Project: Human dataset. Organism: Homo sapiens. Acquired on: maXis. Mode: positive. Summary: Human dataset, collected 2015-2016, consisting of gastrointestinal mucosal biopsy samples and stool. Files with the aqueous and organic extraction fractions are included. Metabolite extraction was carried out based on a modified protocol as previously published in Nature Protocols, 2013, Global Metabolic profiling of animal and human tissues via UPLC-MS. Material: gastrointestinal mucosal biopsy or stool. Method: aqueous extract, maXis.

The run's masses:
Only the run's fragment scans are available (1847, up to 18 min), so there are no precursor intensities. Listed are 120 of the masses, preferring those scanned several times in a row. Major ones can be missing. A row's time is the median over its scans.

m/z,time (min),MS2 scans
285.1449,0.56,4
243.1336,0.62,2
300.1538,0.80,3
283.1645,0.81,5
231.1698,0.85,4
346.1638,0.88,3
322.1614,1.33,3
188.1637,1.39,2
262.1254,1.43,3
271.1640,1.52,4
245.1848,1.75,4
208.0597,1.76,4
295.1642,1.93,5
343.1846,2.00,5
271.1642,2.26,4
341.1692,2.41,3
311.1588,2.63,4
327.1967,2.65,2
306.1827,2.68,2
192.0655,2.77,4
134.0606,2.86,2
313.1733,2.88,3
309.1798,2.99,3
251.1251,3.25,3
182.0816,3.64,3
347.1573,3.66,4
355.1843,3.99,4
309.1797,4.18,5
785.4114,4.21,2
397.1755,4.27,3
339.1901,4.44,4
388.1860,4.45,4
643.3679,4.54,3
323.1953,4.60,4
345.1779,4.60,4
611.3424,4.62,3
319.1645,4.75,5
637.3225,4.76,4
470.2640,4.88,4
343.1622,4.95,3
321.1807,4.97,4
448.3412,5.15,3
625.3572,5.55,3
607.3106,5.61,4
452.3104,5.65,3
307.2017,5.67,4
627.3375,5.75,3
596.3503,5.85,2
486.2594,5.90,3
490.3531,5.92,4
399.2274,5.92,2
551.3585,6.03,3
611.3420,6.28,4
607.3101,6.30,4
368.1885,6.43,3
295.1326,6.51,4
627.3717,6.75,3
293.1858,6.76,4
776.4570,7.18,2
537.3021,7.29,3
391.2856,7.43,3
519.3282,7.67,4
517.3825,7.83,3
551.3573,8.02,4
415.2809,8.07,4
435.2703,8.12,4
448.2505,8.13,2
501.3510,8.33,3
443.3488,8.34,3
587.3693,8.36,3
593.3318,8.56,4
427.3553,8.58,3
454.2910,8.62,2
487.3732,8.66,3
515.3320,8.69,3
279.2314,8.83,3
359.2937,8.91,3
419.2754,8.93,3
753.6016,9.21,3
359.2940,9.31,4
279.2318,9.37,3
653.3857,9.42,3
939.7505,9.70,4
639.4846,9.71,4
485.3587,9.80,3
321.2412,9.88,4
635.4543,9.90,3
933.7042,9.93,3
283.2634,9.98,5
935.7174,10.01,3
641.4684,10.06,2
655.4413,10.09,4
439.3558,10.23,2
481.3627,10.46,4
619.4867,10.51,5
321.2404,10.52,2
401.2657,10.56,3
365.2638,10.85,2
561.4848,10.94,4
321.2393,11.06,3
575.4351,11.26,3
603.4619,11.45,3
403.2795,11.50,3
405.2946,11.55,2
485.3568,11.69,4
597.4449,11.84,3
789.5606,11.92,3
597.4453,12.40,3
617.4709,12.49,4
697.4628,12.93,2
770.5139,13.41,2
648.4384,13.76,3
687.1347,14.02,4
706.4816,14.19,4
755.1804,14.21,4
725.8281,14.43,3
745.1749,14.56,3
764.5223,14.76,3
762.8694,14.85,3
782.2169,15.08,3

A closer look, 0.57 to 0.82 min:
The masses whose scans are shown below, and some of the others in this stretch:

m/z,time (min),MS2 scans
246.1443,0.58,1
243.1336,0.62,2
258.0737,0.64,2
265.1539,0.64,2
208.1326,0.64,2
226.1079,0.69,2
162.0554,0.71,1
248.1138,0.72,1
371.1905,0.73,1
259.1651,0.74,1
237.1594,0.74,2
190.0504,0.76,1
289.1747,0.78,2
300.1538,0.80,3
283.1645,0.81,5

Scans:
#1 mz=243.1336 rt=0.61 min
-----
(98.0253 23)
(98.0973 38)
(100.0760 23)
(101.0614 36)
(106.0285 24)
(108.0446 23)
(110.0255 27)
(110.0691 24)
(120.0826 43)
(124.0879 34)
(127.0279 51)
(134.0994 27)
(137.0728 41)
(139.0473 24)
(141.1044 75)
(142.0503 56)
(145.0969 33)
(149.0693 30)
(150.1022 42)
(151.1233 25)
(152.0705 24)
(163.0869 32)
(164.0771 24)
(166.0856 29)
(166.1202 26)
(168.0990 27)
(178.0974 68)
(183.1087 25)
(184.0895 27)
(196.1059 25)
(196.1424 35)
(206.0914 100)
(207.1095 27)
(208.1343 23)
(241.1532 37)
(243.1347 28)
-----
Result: Ion formula probably C11H19N2O4+. This scan alone may not settle the call. Some main peaks are unassigned, so the spectrum may be mixed.

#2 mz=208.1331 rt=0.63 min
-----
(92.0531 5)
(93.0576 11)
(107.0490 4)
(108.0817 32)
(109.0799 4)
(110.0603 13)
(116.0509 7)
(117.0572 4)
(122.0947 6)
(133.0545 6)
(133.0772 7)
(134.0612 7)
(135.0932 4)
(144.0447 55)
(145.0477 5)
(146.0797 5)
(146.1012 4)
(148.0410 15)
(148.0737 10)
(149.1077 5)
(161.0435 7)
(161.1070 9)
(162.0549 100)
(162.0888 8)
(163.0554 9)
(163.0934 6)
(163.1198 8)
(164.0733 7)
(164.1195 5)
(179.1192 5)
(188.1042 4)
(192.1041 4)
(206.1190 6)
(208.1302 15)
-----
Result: Ion formula C12H18NO2+; adduct and structure open. Some main peaks are unassigned, so the spectrum may be mixed.

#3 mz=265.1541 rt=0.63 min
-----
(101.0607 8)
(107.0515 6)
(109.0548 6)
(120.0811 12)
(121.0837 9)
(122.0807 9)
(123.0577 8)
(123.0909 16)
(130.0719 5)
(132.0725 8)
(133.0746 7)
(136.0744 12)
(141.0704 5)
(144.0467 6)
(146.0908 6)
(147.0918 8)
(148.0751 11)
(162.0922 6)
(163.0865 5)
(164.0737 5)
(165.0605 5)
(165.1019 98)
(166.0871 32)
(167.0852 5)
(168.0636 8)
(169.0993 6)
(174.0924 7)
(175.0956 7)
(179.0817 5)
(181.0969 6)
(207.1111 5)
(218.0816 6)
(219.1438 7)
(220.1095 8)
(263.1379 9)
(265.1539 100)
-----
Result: Ion formula probably C14H21N2O3+. Estimated probability 0.66.

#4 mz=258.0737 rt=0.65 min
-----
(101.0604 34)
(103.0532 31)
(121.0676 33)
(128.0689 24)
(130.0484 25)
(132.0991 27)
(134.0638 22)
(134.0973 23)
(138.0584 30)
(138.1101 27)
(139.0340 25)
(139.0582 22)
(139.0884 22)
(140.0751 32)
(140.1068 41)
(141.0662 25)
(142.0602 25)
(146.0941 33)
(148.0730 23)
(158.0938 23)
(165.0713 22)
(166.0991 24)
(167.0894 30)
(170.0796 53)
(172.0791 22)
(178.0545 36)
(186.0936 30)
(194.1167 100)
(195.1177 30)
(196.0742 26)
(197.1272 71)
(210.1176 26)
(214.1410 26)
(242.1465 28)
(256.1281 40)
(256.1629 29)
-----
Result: Small ions: 142.0602 C5H8N3O2+, 134.0973 C9H12N+, 101.0604 C5H9O2+.

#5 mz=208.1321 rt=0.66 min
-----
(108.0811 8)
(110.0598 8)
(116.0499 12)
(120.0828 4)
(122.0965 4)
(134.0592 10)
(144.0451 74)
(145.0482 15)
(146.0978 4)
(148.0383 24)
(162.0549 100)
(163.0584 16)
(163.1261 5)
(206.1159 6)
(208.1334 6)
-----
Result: Fragments: 134.0592 C8H8NO+, 122.0965 C8H12N+, 110.0598 C6H8NO+, 108.0811 C7H10N+. Ion formula C12H18NO2+; adduct and structure open. Some main peaks are unassigned, so the spectrum may be mixed.

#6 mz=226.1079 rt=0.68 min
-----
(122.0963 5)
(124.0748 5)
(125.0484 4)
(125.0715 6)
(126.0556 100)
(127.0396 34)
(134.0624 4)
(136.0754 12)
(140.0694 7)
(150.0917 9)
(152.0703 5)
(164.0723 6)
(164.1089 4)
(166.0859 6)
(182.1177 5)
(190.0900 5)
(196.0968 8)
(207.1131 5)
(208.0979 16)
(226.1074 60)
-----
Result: Fragments: 208.0979 C11H14NO3+, 196.0968 C10H14NO3+, 150.0917 C9H12NO+, 136.0754 C8H10NO+, 127.0396 C6H7O3+, 126.0556 C6H8NO2+. C11H16NO4+; most likely C11H15NO4 as [M+H]+. No structure assigned. Estimated probability 0.85.

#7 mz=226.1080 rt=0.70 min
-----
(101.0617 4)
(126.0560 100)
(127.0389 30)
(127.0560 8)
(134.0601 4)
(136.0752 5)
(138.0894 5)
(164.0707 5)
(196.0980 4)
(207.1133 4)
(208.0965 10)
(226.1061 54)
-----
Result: Assigned ions: 208.0965 C11H14NO3+, 127.0389 C6H7O3+, 126.0560 C6H8NO2+. C11H16NO4+; most likely C11H15NO4 as [M+H]+. No structure assigned. Estimated probability 0.92.
Chance of each structure for C11H15NO4 [M+H]+:
- 5-(3-hydroxy-2-methyl-4-oxo-1-pyridinyl)pentanoic acid, Cc1c(O)c(=O)ccn1CCCCC(=O)O: 0.22
- not listed: 0.78

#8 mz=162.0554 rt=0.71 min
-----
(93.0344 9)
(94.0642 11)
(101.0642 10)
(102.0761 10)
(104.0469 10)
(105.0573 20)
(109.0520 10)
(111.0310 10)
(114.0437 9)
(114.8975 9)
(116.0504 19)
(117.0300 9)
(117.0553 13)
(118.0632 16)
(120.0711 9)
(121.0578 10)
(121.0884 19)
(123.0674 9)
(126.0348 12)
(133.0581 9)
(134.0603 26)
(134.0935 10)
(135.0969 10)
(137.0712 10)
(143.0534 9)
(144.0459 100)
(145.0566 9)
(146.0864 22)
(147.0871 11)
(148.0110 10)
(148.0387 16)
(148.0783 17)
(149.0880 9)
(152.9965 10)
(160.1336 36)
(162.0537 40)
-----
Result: Fragment formulas: 148.0387 C8H6NO2+, 134.0603 C8H8NO+, 116.0504 C8H6N+, 93.0344 C6H5O+. C9H8NO2+; most likely C9H7NO2 as [M+H]+. No structure assigned.

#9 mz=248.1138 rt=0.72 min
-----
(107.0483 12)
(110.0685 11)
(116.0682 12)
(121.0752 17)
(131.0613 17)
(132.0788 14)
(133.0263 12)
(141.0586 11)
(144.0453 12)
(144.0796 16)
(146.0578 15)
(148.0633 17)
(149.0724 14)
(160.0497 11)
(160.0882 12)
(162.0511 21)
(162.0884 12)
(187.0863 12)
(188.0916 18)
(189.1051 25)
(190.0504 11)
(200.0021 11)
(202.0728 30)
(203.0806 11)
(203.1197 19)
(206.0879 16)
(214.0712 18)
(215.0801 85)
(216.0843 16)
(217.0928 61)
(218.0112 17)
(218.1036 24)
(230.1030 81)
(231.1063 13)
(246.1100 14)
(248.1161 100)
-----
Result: Ion formula probably C11H14N5O2+. Estimated probability 0.57.

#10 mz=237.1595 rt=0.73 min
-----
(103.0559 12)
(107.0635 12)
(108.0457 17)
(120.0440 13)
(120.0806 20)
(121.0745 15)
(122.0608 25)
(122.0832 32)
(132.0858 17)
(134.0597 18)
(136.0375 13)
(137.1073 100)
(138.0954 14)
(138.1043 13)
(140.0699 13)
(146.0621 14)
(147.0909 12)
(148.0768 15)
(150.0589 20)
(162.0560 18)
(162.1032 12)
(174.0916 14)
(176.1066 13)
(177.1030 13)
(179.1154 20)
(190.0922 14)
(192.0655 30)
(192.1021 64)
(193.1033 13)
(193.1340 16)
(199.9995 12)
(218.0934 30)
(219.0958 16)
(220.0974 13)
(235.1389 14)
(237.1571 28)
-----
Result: Ion formula probably C13H21N2O2+. Estimated probability 0.59.

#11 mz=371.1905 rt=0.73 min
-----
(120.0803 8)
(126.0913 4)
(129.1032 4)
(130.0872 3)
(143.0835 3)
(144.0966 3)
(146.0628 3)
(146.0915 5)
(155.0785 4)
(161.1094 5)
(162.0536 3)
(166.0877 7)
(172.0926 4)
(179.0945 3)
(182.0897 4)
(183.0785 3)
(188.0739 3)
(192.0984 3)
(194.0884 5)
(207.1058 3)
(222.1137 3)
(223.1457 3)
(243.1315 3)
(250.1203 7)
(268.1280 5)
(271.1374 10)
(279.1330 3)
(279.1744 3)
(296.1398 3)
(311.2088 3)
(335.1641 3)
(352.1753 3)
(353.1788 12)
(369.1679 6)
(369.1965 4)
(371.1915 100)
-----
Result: Small ions: 146.0915 C5H12N3O2+, 130.0872 C6H12NO2+, 129.1032 C6H13N2O+.

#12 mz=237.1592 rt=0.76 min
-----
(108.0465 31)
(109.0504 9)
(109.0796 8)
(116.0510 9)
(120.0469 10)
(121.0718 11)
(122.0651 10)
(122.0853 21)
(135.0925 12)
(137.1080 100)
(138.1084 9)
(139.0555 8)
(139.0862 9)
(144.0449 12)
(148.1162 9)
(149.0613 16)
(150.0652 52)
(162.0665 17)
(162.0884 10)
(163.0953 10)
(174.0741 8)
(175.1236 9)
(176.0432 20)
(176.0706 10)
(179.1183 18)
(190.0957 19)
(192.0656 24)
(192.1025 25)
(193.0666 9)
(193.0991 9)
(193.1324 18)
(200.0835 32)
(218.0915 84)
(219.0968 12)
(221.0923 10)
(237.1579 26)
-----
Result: Ion formula probably C13H21N2O2+. This scan alone may not settle the call. Some main peaks are unassigned, so the spectrum may be mixed.

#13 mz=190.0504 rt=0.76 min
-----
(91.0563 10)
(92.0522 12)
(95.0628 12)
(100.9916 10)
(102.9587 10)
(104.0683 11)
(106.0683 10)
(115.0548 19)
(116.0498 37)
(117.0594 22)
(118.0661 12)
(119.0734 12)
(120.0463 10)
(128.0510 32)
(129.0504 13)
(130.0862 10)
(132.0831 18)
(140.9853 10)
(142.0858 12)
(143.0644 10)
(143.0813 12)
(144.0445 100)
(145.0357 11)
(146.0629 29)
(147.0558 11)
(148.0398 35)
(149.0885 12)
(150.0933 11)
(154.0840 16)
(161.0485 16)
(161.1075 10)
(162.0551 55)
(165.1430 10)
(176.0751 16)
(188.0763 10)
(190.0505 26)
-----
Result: C10H8NO3+; most likely C10H7NO3 as [M+H]+. No structure assigned.

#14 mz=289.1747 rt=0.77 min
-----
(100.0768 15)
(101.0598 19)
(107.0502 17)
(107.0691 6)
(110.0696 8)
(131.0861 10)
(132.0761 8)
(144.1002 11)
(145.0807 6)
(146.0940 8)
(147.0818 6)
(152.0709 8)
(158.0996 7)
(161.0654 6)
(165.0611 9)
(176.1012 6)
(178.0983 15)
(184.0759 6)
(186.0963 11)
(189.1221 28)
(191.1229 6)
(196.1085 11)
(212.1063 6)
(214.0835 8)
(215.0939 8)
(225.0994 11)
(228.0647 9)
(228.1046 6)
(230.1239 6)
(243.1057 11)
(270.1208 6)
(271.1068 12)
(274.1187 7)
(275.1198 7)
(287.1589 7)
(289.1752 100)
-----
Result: Candidate ion formulas, none certain: C13H25N2O5+ 0.11. Small ions: 131.0861 C10H11+, 107.0691 C4H11O3+, 100.0768 C5H10NO+.

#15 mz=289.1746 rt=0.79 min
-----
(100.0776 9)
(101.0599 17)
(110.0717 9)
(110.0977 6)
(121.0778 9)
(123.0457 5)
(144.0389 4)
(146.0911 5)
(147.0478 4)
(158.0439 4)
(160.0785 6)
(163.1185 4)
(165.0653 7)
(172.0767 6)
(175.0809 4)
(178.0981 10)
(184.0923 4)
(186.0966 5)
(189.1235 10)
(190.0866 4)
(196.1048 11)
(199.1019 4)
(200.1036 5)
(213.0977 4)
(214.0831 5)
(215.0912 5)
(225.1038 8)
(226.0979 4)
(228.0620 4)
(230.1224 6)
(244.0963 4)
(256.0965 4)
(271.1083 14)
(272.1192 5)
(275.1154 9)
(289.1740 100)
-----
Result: Small ions: 110.0977 C7H12N+.

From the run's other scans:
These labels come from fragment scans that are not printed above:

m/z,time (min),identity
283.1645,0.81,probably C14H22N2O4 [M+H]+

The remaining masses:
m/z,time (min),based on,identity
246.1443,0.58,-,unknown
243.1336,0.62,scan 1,tentatively C11H19N2O4+ (the spectrum may be mixed)
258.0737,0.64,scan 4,unknown
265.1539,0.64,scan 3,tentatively C14H21N2O3+
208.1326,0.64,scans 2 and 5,probably C12H18NO2+ (the spectrum may be mixed)
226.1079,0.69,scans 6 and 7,probably C11H15NO4 [M+H]+
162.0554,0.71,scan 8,probably C9H7NO2 [M+H]+
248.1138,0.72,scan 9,tentatively C11H14N5O2+
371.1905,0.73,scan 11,unknown
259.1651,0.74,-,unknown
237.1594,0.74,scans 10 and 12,tentatively C13H21N2O2+
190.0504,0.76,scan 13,probably C10H7NO3 [M+H]+
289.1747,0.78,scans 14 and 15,unknown
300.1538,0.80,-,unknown